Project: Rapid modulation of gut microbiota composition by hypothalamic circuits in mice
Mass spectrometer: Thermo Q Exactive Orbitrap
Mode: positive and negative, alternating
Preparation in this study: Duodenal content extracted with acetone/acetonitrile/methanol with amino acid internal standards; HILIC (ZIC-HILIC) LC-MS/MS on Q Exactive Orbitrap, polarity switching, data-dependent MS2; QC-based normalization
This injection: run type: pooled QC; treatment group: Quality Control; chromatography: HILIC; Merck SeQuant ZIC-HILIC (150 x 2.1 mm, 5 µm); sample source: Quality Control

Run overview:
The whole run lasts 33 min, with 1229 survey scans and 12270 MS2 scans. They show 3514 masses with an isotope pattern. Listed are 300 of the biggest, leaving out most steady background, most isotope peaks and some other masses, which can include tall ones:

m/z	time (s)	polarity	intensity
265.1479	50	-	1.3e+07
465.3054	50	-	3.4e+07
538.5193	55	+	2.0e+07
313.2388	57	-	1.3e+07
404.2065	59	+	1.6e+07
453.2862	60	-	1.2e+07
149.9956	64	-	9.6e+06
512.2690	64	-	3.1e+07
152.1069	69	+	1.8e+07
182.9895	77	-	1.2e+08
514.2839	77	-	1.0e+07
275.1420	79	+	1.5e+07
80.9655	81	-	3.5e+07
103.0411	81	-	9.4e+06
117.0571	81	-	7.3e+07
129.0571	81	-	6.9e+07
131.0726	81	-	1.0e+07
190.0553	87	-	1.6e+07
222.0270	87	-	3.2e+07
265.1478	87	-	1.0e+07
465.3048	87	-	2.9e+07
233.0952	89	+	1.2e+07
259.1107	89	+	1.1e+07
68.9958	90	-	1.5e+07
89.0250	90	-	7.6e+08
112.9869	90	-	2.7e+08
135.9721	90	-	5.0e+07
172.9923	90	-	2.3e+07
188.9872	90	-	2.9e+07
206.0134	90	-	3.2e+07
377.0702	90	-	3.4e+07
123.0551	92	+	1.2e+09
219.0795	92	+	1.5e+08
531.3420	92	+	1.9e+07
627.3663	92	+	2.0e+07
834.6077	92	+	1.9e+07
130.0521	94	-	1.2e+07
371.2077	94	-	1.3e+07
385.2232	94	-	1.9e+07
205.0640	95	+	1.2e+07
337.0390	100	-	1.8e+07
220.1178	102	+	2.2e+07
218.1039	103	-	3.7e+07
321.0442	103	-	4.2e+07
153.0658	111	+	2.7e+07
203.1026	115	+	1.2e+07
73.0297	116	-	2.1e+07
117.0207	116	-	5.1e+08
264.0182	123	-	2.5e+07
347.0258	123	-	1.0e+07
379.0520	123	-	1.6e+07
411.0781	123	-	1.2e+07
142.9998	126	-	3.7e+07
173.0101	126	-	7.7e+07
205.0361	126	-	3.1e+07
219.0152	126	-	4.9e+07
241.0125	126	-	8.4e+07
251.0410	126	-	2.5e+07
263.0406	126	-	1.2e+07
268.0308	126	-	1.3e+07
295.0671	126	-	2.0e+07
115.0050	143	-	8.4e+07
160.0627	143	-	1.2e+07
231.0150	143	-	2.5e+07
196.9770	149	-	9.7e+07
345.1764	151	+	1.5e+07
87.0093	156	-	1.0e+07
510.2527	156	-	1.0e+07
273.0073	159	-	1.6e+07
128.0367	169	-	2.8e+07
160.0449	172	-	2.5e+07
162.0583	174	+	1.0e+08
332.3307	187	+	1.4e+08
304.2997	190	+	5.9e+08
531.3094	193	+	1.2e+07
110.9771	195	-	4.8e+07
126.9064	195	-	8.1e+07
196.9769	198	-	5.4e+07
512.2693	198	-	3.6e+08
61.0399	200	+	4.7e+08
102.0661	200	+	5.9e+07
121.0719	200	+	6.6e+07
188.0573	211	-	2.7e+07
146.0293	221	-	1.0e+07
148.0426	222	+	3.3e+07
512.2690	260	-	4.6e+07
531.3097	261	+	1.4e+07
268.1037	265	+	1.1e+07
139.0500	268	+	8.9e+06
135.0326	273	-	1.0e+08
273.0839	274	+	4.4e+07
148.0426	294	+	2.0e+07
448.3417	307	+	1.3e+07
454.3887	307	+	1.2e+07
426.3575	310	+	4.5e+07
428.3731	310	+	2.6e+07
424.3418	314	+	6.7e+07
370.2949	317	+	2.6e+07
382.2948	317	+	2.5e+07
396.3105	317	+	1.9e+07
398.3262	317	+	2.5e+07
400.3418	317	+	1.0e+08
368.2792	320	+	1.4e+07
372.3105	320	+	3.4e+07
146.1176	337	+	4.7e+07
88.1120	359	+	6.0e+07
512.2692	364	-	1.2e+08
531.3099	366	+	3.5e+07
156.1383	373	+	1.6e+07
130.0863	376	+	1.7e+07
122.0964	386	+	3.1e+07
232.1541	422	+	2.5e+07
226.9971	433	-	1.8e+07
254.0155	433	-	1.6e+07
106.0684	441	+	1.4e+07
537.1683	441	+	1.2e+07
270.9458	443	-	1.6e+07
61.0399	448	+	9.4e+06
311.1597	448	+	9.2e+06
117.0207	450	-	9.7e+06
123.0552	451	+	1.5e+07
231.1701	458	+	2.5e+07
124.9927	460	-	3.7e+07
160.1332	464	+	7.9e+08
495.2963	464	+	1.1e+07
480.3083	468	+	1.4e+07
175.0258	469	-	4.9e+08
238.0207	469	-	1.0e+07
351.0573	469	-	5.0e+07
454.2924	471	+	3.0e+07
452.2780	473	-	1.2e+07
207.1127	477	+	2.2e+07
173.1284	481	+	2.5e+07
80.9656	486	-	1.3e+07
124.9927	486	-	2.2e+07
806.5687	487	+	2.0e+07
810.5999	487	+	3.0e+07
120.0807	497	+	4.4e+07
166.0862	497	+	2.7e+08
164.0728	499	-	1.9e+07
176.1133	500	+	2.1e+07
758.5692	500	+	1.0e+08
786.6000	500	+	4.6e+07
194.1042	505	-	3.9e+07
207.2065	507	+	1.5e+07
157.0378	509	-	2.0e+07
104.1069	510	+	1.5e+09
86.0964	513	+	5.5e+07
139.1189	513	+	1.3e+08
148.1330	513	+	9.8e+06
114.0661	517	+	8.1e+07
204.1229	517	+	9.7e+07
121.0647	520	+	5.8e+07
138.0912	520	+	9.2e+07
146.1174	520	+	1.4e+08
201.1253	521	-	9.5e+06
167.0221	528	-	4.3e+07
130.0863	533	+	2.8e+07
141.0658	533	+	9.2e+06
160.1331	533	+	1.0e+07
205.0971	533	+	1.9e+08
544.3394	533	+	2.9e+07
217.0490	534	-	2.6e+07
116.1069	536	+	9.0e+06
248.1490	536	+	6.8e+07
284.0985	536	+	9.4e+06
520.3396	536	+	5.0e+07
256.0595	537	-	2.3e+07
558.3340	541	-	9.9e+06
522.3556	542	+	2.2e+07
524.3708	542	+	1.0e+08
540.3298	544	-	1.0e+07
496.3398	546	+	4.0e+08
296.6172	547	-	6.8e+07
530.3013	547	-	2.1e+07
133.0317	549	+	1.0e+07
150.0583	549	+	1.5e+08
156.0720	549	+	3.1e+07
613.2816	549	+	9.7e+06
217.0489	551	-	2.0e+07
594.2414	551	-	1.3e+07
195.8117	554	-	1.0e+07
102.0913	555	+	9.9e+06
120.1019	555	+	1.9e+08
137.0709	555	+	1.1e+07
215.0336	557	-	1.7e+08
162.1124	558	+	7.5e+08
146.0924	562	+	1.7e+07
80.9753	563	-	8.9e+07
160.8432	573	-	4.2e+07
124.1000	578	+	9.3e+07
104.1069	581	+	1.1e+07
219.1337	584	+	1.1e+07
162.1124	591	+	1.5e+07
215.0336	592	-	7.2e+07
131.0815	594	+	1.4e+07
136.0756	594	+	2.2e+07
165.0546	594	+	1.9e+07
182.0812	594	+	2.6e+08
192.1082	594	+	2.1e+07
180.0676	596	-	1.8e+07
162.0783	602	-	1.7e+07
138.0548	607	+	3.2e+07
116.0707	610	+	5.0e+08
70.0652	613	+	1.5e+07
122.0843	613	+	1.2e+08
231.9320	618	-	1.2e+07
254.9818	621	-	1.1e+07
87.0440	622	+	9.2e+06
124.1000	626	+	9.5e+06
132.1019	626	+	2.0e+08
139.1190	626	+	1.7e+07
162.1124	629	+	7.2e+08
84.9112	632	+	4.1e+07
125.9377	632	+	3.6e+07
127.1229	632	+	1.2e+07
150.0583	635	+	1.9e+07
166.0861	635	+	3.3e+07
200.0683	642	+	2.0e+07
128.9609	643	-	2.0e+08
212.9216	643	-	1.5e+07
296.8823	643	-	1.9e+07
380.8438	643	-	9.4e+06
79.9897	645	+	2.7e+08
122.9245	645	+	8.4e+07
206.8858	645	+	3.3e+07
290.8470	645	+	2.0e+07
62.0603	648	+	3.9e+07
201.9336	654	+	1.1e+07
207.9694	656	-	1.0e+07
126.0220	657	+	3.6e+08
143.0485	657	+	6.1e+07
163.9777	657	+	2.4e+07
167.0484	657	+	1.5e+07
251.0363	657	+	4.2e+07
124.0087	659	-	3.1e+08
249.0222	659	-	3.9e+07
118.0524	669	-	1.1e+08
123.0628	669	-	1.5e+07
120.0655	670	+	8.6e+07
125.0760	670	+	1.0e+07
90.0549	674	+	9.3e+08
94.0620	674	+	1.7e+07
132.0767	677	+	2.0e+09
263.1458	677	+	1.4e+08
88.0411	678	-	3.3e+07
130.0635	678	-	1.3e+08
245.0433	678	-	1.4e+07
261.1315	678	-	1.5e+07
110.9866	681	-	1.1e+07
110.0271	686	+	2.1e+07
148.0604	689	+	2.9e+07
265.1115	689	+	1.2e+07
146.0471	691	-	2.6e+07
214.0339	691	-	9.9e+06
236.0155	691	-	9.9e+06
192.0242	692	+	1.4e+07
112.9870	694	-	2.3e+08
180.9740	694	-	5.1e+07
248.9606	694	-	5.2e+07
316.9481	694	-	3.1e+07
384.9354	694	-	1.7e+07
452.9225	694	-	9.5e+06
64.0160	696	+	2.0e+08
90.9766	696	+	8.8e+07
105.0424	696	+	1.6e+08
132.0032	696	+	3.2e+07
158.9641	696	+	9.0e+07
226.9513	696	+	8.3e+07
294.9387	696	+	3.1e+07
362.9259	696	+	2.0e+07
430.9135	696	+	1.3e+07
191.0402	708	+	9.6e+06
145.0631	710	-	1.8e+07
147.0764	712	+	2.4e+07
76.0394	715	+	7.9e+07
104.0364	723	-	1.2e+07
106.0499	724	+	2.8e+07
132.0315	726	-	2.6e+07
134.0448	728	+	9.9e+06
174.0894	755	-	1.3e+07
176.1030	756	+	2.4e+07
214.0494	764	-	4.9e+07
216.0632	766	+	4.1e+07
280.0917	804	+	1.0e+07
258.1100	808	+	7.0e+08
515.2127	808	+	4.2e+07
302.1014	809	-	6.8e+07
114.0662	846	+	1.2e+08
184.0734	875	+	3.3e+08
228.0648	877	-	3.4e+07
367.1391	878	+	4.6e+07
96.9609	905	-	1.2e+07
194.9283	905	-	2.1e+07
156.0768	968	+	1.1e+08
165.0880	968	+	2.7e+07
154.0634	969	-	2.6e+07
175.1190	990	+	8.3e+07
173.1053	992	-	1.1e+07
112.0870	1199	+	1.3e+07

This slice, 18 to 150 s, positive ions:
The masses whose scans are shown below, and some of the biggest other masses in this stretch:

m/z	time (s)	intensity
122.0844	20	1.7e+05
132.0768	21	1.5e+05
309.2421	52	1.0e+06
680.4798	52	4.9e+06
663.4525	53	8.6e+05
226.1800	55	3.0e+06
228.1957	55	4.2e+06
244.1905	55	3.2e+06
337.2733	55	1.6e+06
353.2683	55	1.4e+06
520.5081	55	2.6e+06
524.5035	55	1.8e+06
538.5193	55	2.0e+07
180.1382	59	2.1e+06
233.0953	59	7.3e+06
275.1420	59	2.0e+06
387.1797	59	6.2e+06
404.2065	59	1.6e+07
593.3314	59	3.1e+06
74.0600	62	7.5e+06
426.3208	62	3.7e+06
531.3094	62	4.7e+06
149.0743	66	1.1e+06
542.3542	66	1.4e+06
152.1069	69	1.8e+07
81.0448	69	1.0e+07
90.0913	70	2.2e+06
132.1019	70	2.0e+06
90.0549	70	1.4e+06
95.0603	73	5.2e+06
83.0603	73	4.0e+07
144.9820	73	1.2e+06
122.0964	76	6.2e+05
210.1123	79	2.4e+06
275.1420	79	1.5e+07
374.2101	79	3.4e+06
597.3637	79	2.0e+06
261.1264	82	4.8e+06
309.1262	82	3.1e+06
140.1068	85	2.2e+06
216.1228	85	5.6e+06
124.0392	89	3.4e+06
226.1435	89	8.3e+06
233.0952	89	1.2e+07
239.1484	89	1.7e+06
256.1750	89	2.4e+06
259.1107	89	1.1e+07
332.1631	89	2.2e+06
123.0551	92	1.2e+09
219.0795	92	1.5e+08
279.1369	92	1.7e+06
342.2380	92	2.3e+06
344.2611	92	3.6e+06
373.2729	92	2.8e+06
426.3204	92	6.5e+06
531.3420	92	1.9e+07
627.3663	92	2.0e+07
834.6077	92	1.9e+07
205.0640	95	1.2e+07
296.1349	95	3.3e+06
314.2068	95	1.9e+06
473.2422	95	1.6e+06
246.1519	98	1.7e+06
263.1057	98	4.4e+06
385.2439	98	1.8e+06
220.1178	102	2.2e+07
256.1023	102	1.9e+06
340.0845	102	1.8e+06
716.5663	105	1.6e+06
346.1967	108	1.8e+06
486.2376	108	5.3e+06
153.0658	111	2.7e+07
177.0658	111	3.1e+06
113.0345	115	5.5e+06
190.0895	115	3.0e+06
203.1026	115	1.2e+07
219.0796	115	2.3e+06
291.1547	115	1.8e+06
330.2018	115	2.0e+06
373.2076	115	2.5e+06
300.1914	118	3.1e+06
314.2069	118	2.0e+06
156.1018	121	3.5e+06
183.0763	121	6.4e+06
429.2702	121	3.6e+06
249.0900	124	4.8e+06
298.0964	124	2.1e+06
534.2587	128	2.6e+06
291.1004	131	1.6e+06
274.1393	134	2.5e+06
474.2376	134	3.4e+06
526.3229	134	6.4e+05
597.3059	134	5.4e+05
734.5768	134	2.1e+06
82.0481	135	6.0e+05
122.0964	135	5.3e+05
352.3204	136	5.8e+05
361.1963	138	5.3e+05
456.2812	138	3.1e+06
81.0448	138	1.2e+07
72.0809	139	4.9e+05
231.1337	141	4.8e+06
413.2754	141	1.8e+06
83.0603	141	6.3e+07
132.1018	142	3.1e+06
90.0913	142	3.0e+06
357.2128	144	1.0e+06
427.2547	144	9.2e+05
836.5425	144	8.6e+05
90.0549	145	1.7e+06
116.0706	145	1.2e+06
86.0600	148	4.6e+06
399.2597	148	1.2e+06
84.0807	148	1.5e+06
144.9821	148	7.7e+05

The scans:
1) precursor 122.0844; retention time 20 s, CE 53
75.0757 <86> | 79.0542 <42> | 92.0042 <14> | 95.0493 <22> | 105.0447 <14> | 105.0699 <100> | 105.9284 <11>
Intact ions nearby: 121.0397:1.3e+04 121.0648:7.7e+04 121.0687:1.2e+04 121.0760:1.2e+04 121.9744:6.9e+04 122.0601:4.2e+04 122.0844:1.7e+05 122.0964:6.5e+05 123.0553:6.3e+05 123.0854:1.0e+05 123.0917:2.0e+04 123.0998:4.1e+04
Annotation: Low-mass fragments fit 79.0542 C6H7+. No confident formula. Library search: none. The spectrum may be mixed.

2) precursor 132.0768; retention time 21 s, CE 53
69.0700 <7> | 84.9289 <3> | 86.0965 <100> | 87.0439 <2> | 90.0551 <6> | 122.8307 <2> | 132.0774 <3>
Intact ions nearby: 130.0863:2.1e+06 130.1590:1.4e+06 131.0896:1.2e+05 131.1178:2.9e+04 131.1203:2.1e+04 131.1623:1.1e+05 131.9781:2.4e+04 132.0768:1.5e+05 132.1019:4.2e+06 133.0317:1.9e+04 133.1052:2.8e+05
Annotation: Composition C4H10N3O2+; not identified further. Some main peaks are unassigned, so the spectrum may be mixed. The spectrum may be mixed.

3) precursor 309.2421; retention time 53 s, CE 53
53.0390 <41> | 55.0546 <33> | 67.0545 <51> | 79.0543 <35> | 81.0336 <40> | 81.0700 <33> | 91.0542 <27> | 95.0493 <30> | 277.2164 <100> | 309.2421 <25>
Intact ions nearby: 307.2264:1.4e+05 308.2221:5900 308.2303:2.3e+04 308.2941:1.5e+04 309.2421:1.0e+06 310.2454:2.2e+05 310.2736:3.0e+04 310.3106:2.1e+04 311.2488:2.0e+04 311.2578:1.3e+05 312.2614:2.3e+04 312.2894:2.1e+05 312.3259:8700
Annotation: A weak lead: FA 18:3;O methyl ester, C19H32O3, [M+H]+. (p = 0.61).
Peaks: 53.0390: C4H5+ | 55.0546: C4H7+ | 67.0545: C5H7+ | 79.0543: C6H7+ | 81.0336: C5H5O+ | 81.0700: C6H9+ | 91.0542: C7H7+ | 95.0493: C6H7O+ | 277.2164: C18H29O2+ (CH4O lost) | 309.2421: precursor

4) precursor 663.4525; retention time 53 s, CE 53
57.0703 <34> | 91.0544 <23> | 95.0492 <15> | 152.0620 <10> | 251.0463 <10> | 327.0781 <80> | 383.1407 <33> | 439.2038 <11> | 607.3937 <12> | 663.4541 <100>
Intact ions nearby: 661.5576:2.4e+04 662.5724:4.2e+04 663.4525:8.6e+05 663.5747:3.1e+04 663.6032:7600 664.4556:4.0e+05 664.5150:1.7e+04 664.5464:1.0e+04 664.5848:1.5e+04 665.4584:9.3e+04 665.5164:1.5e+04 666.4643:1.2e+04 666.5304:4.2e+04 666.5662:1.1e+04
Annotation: Ion C42H64O4P+, likely [M+H]+ of C42H63O4P; structure open. (p = 0.90). Class: Organic phosphoric acids and derivatives.
Candidates for C42H63O4P [M+H]+, with the chance of each: 0.24 Tris(2,4-di-tert-butylphenyl)phosphate, CC(C)(C)c1ccc(OP(=O)(Oc2ccc(C(C)(C)C)cc2C(C)(C)C)Oc2ccc(C(C)(C)C)cc2C(C)(C)C)c(C(C)(C)C)c1 | 0.04 tris(3,4-ditert-butylphenyl) phosphate, CC(C)(C)c1ccc(OP(=O)(Oc2ccc(C(C)(C)C)c(C(C)(C)C)c2)Oc2ccc(C(C)(C)C)c(C(C)(C)C)c2)cc1C(C)(C)C | 0.04 tris[4-(2,4,4-trimethylpentan-2-yl)phenyl] phosphate, CC(C)(C)CC(C)(C)c1ccc(OP(=O)(Oc2ccc(C(C)(C)CC(C)(C)C)cc2)Oc2ccc(C(C)(C)CC(C)(C)C)cc2)cc1 | 0.03 tris[2-(2,4,4-trimethylpentan-2-yl)phenyl] phosphate, CC(C)(C)CC(C)(C)c1ccccc1OP(=O)(Oc1ccccc1C(C)(C)CC(C)(C)C)Oc1ccccc1C(C)(C)CC(C)(C)C | 0.65 none of these
Peaks: 57.0703: C4H9+ | 91.0544: C7H7+ | 95.0492: C6H7O+ | 152.0620: C12H8+• | 251.0463: C12H12O4P+ | 327.0781: C18H16O4P+ | 383.1407: C22H24O4P+ | 439.2038: C26H32O4P+ | 663.4541: precursor

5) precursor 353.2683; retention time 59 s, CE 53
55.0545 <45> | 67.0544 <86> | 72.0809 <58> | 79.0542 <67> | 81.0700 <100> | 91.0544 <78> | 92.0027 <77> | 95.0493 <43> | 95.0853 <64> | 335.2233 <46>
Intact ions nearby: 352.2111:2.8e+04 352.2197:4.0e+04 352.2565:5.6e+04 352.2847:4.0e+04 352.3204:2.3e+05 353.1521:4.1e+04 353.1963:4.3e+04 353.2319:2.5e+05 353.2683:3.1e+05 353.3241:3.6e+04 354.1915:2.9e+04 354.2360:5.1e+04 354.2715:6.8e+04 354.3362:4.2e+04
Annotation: Low-mass fragments fit 95.0853 C7H11+, 95.0493 C6H7O+, 91.0544 C7H7+, 81.0700 C6H9+, 79.0542 C6H7+, 72.0809 C4H10N+, 67.0544 C5H7+, 55.0545 C4H7+. Commonly read as 91.0544 (benzyl or tropylium), though other structures fit. No confident formula. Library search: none. The spectrum may be mixed.

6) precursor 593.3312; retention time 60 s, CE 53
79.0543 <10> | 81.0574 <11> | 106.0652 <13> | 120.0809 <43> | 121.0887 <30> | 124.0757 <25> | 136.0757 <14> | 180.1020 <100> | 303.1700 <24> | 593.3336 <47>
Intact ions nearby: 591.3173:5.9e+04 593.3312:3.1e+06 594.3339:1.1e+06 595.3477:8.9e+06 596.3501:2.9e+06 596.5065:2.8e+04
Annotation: [M+H]+ of C33H44N4O6; best candidate, uncertain: Urobilinogen, CCC1=C(C)C(Cc2[nH]c(Cc3[nH]c(CC4NC(=O)C(C)=C4CC)c(C)c3CCC(=O)O)c(CCC(=O)O)c2C)NC1=O. (p = 0.52). Class: Tetrapyrroles and derivatives.
Candidates for C33H44N4O6 [M+H]+, with the chance of each: 0.52 Urobilinogen, CCC1=C(C)C(Cc2[nH]c(Cc3[nH]c(CC4NC(=O)C(C)=C4CC)c(C)c3CCC(=O)O)c(CCC(=O)O)c2C)NC1=O | 0.07 CCC1=C(C)C(Cc2[nH]c(Cc3[nH]c(CC4NC(=O)C(CC)=C4C)c(C)c3CCC(=O)O)c(CCC(=O)O)c2C)NC1=O | 0.41 none of these
Peaks: 79.0543: C6H7+ | 106.0652: C7H8N+ | 120.0809: C8H10N+ | 121.0887: C8H11N+• | 124.0757: C7H10NO+ | 136.0757: C8H10NO+ | 180.1020: C10H14NO2+ | 303.1700: C17H23N2O3+ | 593.3336: precursor

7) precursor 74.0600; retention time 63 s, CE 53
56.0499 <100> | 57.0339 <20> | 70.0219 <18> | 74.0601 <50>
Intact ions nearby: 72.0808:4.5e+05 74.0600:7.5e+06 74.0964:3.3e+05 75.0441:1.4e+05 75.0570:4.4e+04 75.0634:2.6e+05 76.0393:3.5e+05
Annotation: Composition C3H8NO+; not identified further. (p = 1.00).
Peaks: 56.0499: C3H6N+ (H2O lost) | 57.0339: C3H5O+ (NH3 lost) | 74.0601: precursor

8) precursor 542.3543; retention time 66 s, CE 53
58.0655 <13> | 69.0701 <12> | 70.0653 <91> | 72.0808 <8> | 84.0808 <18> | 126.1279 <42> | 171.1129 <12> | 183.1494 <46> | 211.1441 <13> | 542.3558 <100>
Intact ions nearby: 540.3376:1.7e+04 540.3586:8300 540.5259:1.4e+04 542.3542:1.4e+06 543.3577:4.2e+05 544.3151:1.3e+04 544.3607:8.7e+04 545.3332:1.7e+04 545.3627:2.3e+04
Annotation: Ion C26H48N5O7+, likely [M+H]+ of C26H47N5O7; structure open. (p = 0.75).
Peaks: 58.0655: C3H8N+ | 69.0701: C5H9+ | 70.0653: C4H8N+ | 72.0808: C4H10N+ | 84.0808: C5H10N+ | 126.1279: C8H16N+ | 171.1129: C8H15N2O2+ | 183.1494: C10H19N2O+ | 211.1441: C11H19N2O2+ | 542.3558: precursor

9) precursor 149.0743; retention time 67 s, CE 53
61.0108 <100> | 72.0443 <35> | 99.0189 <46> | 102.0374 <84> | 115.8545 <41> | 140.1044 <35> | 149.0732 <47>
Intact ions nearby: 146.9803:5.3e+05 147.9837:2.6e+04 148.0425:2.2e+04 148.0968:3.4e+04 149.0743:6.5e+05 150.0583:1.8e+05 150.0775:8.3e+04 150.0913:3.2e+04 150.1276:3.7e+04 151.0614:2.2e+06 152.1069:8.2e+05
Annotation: Ion formula probably C5H13N2OS+. (p = 0.84).
Candidates for C5H12N2OS [M+H]+, with the chance of each: 0.22 methioninamide, CSCCC(N)C(N)=O | 0.09 3-amino-N-(2-sulfanylethyl)propanamide, NCCC(=O)NCCS | 0.03 2-(methylamino)-3-methylsulfanylpropanamide, CNC(CSC)C(N)=O | 0.66 none of these
Peaks: 61.0108: C2H5S+ (C3H8N2O lost) | 72.0443: C3H6NO+ (C2H7NS lost) | 102.0374: C4H8NS+ (CH5NO lost) | 149.0732: precursor

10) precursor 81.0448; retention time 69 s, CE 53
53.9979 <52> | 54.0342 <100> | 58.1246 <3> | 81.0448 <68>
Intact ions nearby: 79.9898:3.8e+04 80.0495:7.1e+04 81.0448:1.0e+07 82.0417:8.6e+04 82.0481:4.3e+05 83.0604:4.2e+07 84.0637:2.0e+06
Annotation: Ion C4H5N2+, likely [M+H]+ of C4H4N2; structure open. (p = 0.88).
Candidates for C4H4N2 [M+H]+, with the chance of each: 0.29 Pyrimidine, c1cncnc1 | 0.07 Pyridazine, c1ccnnc1 | 0.07 Pyrazine, c1cnccn1 | 0.57 none of these
Peaks: 54.0342: C3H4N+ (HCN lost) | 81.0448: precursor

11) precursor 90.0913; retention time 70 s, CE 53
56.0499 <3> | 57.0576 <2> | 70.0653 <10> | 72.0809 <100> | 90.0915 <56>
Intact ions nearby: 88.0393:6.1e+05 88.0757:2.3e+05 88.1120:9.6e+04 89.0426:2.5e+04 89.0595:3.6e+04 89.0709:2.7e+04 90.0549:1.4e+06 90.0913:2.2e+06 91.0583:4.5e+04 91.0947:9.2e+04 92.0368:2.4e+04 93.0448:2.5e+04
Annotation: Likely Dimethylethanolamine, CN(C)CCO (C4H11NO, [M+H]+). (p = 0.77). Class: Organonitrogen compounds.
Candidates for C4H11NO [M+H]+, with the chance of each: 0.77 Dimethylethanolamine, CN(C)CCO | 0.23 none of these
Peaks: 72.0809: C4H10N+ (H2O lost) | 90.0915: precursor

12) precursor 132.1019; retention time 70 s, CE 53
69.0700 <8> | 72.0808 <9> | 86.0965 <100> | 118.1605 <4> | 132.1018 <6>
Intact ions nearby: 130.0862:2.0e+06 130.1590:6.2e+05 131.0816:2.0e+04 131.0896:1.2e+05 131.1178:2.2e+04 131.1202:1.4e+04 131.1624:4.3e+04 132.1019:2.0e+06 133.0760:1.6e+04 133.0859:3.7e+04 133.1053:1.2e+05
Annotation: Tentatively Leucine, CC(C)CC(N)C(=O)O or a related isomer (C6H13NO2, [M+H]+). (p = 0.55).
Candidates for C6H13NO2 [M+H]+, with the chance of each: 0.28 Leucine, CC(C)CC(N)C(=O)O | 0.09 Isoleucine, CCC(C)C(N)C(=O)O | 0.63 none of these
Peaks: 69.0700: C5H9+ (CH5NO2 lost) | 72.0808: C4H10N+ (C2H4O2 lost) | 86.0965: C5H12N+ (CH2O2 lost) | 132.1018: precursor

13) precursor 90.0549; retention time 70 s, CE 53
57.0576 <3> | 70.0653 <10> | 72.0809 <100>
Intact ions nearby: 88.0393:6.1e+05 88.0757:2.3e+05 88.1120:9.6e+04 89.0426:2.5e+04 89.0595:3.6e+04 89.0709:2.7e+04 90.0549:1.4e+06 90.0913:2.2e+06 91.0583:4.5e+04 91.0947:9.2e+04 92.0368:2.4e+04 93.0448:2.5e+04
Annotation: Composition C3H8NO2+; not identified further. Some main peaks are unassigned, so the spectrum may be mixed. The spectrum may be mixed.

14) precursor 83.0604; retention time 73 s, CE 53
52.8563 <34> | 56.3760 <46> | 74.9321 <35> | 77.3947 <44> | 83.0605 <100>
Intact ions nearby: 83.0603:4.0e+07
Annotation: Composition C4H7N2+; not identified further. This scan alone may not settle the call. Some main peaks are unassigned, so the spectrum may be mixed.

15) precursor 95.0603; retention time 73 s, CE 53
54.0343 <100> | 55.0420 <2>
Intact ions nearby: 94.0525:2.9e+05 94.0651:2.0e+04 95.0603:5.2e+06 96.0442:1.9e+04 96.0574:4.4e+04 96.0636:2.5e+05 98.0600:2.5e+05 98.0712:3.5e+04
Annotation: Composition C5H7N2+; not identified further. (p = 1.00).
Peaks: 54.0343: C3H4N+ (C2H3N lost)

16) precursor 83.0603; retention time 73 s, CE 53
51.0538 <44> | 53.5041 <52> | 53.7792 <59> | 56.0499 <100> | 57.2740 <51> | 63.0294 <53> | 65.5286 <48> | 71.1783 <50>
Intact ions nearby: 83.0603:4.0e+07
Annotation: Ion C4H7N2+, likely [M+H]+ of C4H6N2; structure open. Some main peaks are unassigned, so the spectrum may be mixed.

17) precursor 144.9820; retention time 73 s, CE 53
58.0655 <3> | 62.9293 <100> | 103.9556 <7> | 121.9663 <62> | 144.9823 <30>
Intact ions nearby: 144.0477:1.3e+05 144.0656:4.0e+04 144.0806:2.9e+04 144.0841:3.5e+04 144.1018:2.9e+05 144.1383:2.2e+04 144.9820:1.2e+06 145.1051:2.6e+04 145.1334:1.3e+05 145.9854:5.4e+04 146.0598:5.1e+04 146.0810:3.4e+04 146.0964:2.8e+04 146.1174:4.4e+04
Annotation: Likely inorganic or metal-containing ion. (p = 0.80)

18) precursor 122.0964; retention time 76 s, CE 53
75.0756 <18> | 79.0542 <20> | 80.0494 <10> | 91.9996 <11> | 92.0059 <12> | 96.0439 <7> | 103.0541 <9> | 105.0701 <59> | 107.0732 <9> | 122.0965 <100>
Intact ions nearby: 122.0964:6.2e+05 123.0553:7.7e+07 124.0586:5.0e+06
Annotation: Tentatively Phenethylamine, NCCc1ccccc1 or a related isomer (C8H11N, [M+H]+). (p = 0.55).
Candidates for C8H11N [M+H]+, with the chance of each: 0.28 Phenethylamine, NCCc1ccccc1 | 0.03 Phenylethylamine, CC(N)c1ccccc1 | 0.69 none of these
Peaks: 79.0542: C6H7+ (C2H5N lost) | 80.0494: C5H6N+ (C3H6 lost) | 105.0701: C8H9+ (NH3 lost) | 122.0965: precursor

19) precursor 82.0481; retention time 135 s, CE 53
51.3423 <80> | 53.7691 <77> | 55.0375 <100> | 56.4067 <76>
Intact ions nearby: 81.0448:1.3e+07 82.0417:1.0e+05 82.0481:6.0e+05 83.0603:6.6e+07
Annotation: Composition C4H5N2+; not identified further. The selected precursor is its M+1 isotope peak.

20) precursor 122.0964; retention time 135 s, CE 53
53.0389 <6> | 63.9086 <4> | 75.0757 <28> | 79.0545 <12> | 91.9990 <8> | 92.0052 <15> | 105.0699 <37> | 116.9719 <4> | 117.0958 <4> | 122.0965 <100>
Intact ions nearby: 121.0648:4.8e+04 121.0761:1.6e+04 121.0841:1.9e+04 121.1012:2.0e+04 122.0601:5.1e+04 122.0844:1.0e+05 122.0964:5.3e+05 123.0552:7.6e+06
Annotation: Composition C8H12N+; not identified further.

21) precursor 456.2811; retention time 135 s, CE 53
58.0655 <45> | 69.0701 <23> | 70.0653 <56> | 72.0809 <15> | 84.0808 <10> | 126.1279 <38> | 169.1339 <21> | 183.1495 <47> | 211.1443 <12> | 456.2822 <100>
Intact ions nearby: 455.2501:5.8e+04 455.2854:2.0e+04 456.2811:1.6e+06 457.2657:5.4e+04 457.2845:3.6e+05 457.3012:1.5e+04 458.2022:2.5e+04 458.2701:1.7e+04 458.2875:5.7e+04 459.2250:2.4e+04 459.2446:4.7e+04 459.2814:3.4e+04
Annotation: Ion formula probably C21H38N5O6+. This spectrum alone may not be enough to confirm it. (p = 0.59).
Peaks: 58.0655: C3H8N+ | 69.0701: C5H9+ | 70.0653: C4H8N+ | 72.0809: C4H10N+ | 84.0808: C5H10N+ | 126.1279: C8H16N+ | 169.1339: C9H17N2O+ | 183.1495: C10H19N2O+ | 211.1443: C11H19N2O2+ | 456.2822: precursor

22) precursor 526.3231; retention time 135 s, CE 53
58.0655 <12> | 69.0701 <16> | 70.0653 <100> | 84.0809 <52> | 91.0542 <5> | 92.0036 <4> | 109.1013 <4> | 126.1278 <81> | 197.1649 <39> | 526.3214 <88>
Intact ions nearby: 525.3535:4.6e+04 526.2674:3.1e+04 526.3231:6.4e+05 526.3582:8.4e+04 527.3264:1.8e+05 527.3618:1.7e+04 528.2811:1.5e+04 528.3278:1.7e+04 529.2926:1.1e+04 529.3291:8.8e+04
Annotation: Low-mass fragments fit 126.1278 C8H16N+, 91.0542 C7H7+, 84.0809 C5H10N+, 70.0653 C4H8N+, 69.0701 C5H9+, 58.0655 C3H8N+. Commonly read as 84.0809 (lysine or pipecolate immonium), 70.0653 (proline immonium), though other structures fit. No confident formula. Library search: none.

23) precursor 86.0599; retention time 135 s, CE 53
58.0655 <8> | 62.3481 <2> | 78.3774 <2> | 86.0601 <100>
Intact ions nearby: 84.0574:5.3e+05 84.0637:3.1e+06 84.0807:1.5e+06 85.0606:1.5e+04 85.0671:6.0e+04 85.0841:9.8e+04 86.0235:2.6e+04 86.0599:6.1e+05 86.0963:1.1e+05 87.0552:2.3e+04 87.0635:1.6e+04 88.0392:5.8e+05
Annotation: Composition C4H8NO+; not identified further. This scan alone may not settle the call. (p = 0.97).
Peaks: 58.0655: C3H8N+ (CO lost) | 86.0601: precursor

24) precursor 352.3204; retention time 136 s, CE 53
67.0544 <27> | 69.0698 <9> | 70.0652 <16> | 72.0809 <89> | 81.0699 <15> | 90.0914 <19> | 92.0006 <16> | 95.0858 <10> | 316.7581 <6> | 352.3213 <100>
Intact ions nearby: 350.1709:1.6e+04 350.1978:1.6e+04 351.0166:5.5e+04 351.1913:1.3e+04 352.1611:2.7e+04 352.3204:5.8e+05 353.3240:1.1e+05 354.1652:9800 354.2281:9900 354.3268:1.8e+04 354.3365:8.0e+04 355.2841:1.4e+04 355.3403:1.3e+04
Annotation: Tentatively 2-(dimethylamino)ethyl (9Z,12Z)-octadeca-9,12-dienoate, CCCCCC=CCC=CCCCCCCCC(=O)OCCN(C)C or a related isomer (C22H41NO2, [M+H]+). (p = 0.54). Class: Fatty Acyls.
Peaks: 67.0544: C5H7+ | 69.0698: C5H9+ | 70.0652: C4H8N+ | 72.0809: C4H10N+ | 81.0699: C6H9+ | 90.0914: C4H12NO+ | 95.0858: C7H11+ | 352.3213: precursor

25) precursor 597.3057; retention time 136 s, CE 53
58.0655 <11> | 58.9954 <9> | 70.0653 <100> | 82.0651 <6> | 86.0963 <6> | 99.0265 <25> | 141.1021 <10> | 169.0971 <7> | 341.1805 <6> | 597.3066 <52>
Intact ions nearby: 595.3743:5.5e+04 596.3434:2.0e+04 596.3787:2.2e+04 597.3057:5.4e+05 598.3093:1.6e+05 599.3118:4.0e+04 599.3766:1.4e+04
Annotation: Low-mass fragments fit 169.0971 C8H13N2O2+, 141.1021 C7H13N2O+, 86.0963 C5H12N+, 82.0651 C5H8N+, 70.0653 C4H8N+, 58.0655 C3H8N+. Commonly read as 70.0653 (proline immonium), though other structures fit. No confident formula. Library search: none.

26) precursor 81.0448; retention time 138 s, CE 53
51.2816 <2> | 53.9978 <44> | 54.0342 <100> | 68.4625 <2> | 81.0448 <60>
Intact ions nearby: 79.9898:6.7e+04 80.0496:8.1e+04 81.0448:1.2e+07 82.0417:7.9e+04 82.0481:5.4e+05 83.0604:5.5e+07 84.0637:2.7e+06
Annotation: Ion C4H5N2+, likely [M+H]+ of C4H4N2; structure open. (p = 0.88).
Candidates for C4H4N2 [M+H]+, with the chance of each: 0.29 Pyrimidine, c1cncnc1 | 0.07 Pyridazine, c1ccnnc1 | 0.07 Pyrazine, c1cnccn1 | 0.57 none of these
Peaks: 54.0342: C3H4N+ (HCN lost) | 81.0448: precursor

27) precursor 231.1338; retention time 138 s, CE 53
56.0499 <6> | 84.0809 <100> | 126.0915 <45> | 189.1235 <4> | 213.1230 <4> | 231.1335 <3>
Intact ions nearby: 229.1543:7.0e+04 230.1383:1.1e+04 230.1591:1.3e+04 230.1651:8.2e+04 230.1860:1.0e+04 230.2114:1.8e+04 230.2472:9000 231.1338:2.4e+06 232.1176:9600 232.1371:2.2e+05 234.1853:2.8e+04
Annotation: Likely N,N'-Diacetyl-lysine, CC(=O)NCCCCC(NC(C)=O)C(=O)O (C10H18N2O4, [M+H]+). (p = 0.78). Class: Carboxylic acids and derivatives.
Candidates for C10H18N2O4 [M+H]+, with the chance of each: 0.78 N,N'-Diacetyl-lysine, CC(=O)NCCCCC(NC(C)=O)C(=O)O | 0.22 none of these
Peaks: 56.0499: C3H6N+ | 84.0809: C5H10N+ | 126.0915: C7H12NO+ | 189.1235: C8H17N2O3+ (C2H2O lost) | 231.1335: precursor

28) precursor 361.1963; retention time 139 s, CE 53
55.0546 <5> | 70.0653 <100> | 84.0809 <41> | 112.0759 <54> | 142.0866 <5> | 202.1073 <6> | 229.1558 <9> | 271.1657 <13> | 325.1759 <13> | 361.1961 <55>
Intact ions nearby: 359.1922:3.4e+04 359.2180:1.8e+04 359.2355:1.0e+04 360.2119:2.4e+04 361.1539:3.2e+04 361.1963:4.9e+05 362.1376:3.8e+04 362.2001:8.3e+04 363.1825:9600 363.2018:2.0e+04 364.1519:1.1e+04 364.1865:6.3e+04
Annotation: Neutral losses: 2 H2O to 325.1759. Ranked ion formulas (unconfirmed): C16H29N2O7+, score 0.61. The first would be C16H28N2O7 as [M+H]+. Under C16H29N2O7+: assigned product ions: 325.1759 C16H25N2O5+, 271.1657 C13H23N2O4+, 229.1558 C11H21N2O3+, 202.1073 C9H16NO4+, 142.0866 C7H12NO2+, 112.0759 C6H10NO+, 84.0809 C5H10N+, 70.0653 C4H8N+, 55.0546 C4H7+. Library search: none.

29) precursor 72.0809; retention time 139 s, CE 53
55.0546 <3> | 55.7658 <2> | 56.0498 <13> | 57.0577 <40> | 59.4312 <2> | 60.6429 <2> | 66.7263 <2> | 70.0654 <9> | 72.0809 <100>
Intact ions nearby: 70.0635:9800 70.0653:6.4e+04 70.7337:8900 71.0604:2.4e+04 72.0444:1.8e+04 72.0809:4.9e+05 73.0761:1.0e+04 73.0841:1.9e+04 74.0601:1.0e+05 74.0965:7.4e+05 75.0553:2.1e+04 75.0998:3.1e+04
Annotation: Composition C4H10N+; not identified further. (p = 1.00).
Peaks: 55.0546: C4H7+ (NH3 lost) | 56.0498: C3H6N+ (CH4 lost) | 72.0809: precursor

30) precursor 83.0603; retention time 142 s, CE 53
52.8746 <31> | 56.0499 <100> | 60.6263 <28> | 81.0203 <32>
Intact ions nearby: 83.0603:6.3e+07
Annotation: Ion C4H7N2+, likely [M+H]+ of C4H6N2; structure open. This scan alone may not settle the call. (p = 0.82).
Candidates for C4H6N2 [M+H]+, with the chance of each: 0.25 Fomepizole, Cc1cn[nH]c1 | 0.05 1-Methylimidazole, Cn1ccnc1 | 0.05 4-methylimidazole, Cc1cnc[nH]1 | 0.65 none of these
Peaks: 56.0499: C3H6N+ (HCN lost)

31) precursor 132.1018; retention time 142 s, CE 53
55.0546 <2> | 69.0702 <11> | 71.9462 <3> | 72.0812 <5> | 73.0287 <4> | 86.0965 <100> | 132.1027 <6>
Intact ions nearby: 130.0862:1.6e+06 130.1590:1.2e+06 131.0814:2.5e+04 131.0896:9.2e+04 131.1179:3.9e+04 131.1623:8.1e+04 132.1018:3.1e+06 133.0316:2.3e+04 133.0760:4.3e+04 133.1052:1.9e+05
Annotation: Tentatively Leucine, CC(C)CC(N)C(=O)O or a related isomer (C6H13NO2, [M+H]+). (p = 0.55). Class: Carboxylic acids and derivatives.
Candidates for C6H13NO2 [M+H]+, with the chance of each: 0.28 Leucine, CC(C)CC(N)C(=O)O | 0.09 Isoleucine, CCC(C)C(N)C(=O)O | 0.63 none of these
Peaks: 69.0702: C5H9+ (CH5NO2 lost) | 72.0812: C4H10N+ (C2H4O2 lost) | 86.0965: C5H12N+ (CH2O2 lost) | 132.1027: precursor

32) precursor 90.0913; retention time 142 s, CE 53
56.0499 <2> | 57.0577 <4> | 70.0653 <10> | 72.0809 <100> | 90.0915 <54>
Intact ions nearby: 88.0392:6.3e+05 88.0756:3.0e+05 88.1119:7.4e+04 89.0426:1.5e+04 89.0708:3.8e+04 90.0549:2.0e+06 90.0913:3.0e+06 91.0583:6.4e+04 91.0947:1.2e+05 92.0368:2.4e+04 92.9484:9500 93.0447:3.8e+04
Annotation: Likely Dimethylethanolamine, CN(C)CCO (C4H11NO, [M+H]+). (p = 0.77). Class: Organonitrogen compounds.
Candidates for C4H11NO [M+H]+, with the chance of each: 0.77 Dimethylethanolamine, CN(C)CCO | 0.23 none of these
Peaks: 72.0809: C4H10N+ (H2O lost) | 90.0915: precursor

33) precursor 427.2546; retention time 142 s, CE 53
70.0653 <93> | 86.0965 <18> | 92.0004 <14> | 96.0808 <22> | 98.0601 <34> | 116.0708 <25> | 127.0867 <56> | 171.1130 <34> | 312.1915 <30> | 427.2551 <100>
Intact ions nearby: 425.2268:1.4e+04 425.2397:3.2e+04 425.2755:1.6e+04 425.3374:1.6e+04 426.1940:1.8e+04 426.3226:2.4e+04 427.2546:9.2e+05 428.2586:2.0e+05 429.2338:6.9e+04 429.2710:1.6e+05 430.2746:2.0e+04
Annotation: Ion formula probably C20H35N4O6+. (p = 0.57).
Candidates for C20H34N4O6 [M+H]+, with the chance of each: 0.06 CC(C)CC(NC(=O)C1CCCN1C(=O)C(N)C(C)O)C(=O)N1CCCC1C(=O)O (in silico) | 0.05 CCC(C)C(NC(=O)C1CCCN1C(=O)C(N)C(C)O)C(=O)N1CCCC1C(=O)O (in silico) | 0.89 none of these
Peaks: 70.0653: C4H8N+ | 86.0965: C5H12N+ | 92.0004: C4N2O+• | 96.0808: C6H10N+ | 98.0601: C5H8NO+ | 116.0708: C5H10NO2+ | 127.0867: C6H11N2O+ | 171.1130: C8H15N2O2+ | 312.1915: C15H26N3O4+ | 427.2551: precursor

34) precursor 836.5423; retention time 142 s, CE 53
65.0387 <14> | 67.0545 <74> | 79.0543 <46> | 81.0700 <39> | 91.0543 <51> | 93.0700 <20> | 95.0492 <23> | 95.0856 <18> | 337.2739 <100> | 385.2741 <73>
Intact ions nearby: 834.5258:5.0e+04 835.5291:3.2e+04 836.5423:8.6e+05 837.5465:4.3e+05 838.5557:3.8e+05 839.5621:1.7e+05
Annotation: Ion formula probably C46H79NO10P+.
Peaks: 65.0387: C5H5+ | 67.0545: C5H7+ | 79.0543: C6H7+ | 81.0700: C6H9+ | 91.0543: C7H7+ | 93.0700: C7H9+ | 95.0492: C6H7O+ | 95.0856: C7H11+ | 337.2739: C21H37O3+ | 385.2741: C25H37O3+

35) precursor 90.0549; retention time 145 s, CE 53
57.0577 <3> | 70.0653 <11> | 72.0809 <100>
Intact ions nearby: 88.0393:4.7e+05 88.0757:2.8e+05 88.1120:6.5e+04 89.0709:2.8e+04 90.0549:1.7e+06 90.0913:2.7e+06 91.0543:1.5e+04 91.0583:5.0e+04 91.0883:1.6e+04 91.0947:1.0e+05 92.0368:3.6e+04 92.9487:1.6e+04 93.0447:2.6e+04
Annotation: Composition C3H8NO2+; not identified further. Some main peaks are unassigned, so the spectrum may be mixed. The spectrum may be mixed.

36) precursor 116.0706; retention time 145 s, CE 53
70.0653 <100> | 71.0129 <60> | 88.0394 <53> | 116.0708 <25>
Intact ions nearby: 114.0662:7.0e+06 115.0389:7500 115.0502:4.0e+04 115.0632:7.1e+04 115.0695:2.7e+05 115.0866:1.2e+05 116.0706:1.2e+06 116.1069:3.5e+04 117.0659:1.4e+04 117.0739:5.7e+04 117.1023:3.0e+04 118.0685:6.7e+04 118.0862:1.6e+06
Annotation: Ion C5H10NO2+, likely [M+H]+ of C5H9NO2; structure open. (p = 0.88).
Candidates for C5H9NO2 [M+H]+, with the chance of each: 0.41 Proline, O=C(O)C1CCCN1 | 0.59 none of these
Peaks: 70.0653: C4H8N+ (CH2O2 lost) | 71.0129: C3H3O2+ (C2H7N lost) | 88.0394: C3H6NO2+ (C2H4 lost) | 116.0708: precursor

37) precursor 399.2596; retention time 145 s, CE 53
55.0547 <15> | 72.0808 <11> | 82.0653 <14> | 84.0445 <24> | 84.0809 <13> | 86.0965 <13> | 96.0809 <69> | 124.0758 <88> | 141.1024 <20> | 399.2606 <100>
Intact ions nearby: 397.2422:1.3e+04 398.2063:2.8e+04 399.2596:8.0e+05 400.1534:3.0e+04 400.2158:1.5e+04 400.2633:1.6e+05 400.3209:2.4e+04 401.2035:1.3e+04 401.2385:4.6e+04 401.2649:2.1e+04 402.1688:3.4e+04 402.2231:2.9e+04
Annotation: Low-mass fragments fit 141.1024 C7H13N2O+, 124.0758 C7H10NO+, 96.0809 C6H10N+, 86.0965 C5H12N+, 84.0809 C5H10N+, 84.0445 C4H6NO+, 82.0653 C5H8N+, 72.0808 C4H10N+, 55.0547 C4H7+. Commonly read as 86.0965 (leucine or isoleucine immonium), 84.0445 (glutamate or glutamine fragment), though other structures fit. Ranked ion formulas (unconfirmed): C19H35N4O5+, score 0.44. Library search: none.

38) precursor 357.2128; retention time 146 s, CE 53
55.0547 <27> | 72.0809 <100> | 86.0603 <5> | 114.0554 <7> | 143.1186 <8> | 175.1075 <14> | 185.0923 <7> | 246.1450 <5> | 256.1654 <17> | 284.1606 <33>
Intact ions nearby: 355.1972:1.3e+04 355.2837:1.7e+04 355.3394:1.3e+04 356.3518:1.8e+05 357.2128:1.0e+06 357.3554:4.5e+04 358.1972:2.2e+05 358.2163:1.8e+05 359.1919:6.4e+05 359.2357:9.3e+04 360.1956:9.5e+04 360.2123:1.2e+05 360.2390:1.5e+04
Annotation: Ion formula probably C16H29N4O5+. This spectrum alone may not be enough to confirm it. (p = 0.82).
Peaks: 55.0547: C4H7+ | 72.0809: C4H10N+ | 86.0603: C4H8NO+ | 114.0554: C5H8NO2+ | 143.1186: C7H15N2O+ | 175.1075: C7H15N2O3+ | 185.0923: C8H13N2O3+ | 246.1450: C10H20N3O4+ | 256.1654: C12H22N3O3+ | 284.1606: C13H22N3O4+ (C3H7NO lost)

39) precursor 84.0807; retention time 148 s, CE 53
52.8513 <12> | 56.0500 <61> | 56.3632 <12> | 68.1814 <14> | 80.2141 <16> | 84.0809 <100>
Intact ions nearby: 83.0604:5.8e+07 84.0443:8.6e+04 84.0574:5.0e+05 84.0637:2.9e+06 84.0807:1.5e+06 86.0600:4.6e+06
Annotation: Composition C5H10N+; not identified further. This scan alone may not settle the call. (p = 0.98) The spectrum may be mixed.
Peaks: 56.0500: C3H6N+ (C2H4 lost) | 84.0809: precursor

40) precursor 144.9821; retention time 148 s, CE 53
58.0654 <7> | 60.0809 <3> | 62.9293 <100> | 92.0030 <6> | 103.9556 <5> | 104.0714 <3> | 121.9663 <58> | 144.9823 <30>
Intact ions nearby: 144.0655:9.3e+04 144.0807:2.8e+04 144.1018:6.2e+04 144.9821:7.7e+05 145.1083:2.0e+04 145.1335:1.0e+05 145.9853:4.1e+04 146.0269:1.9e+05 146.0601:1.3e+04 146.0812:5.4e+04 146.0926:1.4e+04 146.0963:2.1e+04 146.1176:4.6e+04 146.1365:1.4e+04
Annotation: Likely inorganic or metal-containing ion. (p = 0.80)

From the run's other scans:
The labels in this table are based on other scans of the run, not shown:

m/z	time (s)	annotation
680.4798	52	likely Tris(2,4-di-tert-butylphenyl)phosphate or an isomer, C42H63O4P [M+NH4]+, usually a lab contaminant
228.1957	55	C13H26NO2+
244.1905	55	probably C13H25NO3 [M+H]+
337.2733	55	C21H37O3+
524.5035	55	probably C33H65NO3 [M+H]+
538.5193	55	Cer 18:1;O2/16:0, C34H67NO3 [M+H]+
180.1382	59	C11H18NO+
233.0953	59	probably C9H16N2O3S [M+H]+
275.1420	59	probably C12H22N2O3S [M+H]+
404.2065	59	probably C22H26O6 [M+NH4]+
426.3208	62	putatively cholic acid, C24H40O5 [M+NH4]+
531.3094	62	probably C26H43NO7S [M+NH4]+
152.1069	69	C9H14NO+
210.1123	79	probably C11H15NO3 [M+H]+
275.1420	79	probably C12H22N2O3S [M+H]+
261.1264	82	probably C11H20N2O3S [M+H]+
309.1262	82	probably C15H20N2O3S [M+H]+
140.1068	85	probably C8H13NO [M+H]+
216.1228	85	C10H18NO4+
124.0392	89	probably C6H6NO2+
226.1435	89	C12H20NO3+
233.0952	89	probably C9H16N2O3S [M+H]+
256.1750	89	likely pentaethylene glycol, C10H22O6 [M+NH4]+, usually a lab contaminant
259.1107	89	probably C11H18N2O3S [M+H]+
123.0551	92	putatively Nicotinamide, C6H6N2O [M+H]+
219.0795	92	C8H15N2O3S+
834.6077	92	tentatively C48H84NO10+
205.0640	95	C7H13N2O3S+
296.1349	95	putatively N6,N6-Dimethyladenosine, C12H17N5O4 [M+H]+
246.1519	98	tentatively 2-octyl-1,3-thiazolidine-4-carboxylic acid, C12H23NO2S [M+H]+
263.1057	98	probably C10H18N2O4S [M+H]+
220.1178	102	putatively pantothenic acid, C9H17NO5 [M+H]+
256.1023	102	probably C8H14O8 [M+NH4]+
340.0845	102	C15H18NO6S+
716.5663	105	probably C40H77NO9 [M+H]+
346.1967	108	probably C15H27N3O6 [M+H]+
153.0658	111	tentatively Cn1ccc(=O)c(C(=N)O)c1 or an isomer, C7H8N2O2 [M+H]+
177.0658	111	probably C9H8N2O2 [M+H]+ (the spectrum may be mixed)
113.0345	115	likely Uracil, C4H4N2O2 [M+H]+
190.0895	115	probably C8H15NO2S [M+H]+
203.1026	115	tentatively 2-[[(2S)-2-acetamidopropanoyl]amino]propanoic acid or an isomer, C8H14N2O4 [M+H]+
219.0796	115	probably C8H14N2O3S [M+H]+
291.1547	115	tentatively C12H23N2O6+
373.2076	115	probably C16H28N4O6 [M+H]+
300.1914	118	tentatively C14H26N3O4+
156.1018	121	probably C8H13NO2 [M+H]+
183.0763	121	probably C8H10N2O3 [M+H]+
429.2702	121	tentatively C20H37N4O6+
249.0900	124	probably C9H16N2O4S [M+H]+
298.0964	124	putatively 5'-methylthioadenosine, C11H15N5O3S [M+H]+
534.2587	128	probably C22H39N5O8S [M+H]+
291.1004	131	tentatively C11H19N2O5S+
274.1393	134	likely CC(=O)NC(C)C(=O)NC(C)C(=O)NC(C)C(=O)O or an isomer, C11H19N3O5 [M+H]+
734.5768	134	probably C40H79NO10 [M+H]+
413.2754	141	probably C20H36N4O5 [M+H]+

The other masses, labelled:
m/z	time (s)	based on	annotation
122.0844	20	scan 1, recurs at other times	unknown (perhaps background, or a peak's tail)
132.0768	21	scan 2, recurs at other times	probably C4H10N3O2+ (the spectrum may be mixed) (perhaps background, or a peak's tail)
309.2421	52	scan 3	tentatively FA 18:3;O methyl ester, C19H32O3 [M+H]+
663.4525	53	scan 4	probably C42H63O4P [M+H]+
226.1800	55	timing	probably [M+H-H2O]+ of the molecule that gives 244.1905 (C13H25NO3)
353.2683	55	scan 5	unknown
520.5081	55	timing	probably [M+H-H2O]+ of the molecule that gives 538.5193 (Cer 18:1;O2/16:0)
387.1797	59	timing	probably [M+H]+ of the molecule that gives 404.2065 (C22H26O6)
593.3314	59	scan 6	tentatively Urobilinogen, C33H44N4O6 [M+H]+
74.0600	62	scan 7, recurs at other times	C3H8NO+ (perhaps background, or a peak's tail)
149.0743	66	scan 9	tentatively C5H13N2OS+
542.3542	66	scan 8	probably C26H47N5O7 [M+H]+
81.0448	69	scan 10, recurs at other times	probably C4H4N2 [M+H]+ (perhaps background, or a peak's tail)
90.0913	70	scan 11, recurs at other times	likely Dimethylethanolamine, C4H11NO [M+H]+ (perhaps background, or a peak's tail)
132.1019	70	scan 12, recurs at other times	tentatively Leucine or an isomer, C6H13NO2 [M+H]+ (perhaps background, or a peak's tail)
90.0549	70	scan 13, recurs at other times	probably C3H8NO2+ (the spectrum may be mixed) (perhaps background, or a peak's tail)
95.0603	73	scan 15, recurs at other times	C5H7N2+ (perhaps background, or a peak's tail)
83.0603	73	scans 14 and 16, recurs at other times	probably C4H6N2 [M+H]+ (the spectrum may be mixed) (perhaps background, or a peak's tail)
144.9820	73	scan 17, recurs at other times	probably an inorganic or metal-containing ion (perhaps background, or a peak's tail)
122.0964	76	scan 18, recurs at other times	tentatively Phenethylamine or an isomer, C8H11N [M+H]+ (perhaps background, or a peak's tail)
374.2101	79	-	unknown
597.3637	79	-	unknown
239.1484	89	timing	probably [M+H]+ of the molecule that gives 256.1750 (likely pentaethylene glycol), usually a lab contaminant
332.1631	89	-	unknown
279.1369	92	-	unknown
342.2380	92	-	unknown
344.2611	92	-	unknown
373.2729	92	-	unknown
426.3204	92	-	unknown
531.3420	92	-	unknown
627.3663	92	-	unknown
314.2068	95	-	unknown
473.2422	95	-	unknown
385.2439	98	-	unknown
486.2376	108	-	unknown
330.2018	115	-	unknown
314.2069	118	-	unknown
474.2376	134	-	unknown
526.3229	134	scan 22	unknown
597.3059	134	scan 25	unknown
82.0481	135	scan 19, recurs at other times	perhaps an isotope peak of C4H5N2+ (perhaps background, or a peak's tail)
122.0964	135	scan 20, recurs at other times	probably C8H12N+ (perhaps background, or a peak's tail)
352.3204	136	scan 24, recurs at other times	tentatively 2-(dimethylamino)ethyl (9Z,12Z)-octadeca-9,12-dienoate or an isomer, C22H41NO2 [M+H]+ (perhaps background, or a peak's tail)
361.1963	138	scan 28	unknown
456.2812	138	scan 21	tentatively C21H38N5O6+
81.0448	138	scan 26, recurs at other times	probably C4H4N2 [M+H]+ (perhaps background, or a peak's tail)
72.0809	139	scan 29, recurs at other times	C4H10N+ (perhaps background, or a peak's tail)
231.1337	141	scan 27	likely N,N'-Diacetyl-lysine, C10H18N2O4 [M+H]+
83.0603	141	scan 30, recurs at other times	probably C4H6N2 [M+H]+ (perhaps background, or a peak's tail)
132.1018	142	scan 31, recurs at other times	tentatively Leucine or an isomer, C6H13NO2 [M+H]+ (perhaps background, or a peak's tail)
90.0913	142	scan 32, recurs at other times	likely Dimethylethanolamine, C4H11NO [M+H]+ (perhaps background, or a peak's tail)
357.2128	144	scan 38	tentatively C16H29N4O5+
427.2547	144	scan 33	tentatively C20H35N4O6+
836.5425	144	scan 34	tentatively C46H79NO10P+
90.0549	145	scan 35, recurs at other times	probably C3H8NO2+ (the spectrum may be mixed) (perhaps background, or a peak's tail)
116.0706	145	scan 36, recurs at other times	probably C5H9NO2 [M+H]+ (perhaps background, or a peak's tail)
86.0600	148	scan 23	probably C4H8NO+
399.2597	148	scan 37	unknown
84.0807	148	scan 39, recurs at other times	probably C5H10N+ (the spectrum may be mixed) (perhaps background, or a peak's tail)
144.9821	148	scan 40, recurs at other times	probably an inorganic or metal-containing ion (perhaps background, or a peak's tail)

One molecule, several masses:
- At 55 s, 2 masses probably come from one molecule, Cer 18:1;O2/16:0 (C34H67NO3): 538.5193 [M+H]+ and 520.5081 [M+H-H2O]+.
- At 55 s, 2 masses probably come from one molecule, C13H25NO3: 244.1905 [M+H]+ and 226.1800 [M+H-H2O]+.
- At 59 s, 2 masses probably come from one molecule, C22H26O6: 404.2065 [M+NH4]+ and 387.1797 [M+H]+.
- At 89 s, 2 masses probably come from one molecule, likely pentaethylene glycol (C10H22O6), usually a lab contaminant: 256.1750 [M+NH4]+ and 239.1484 [M+H]+.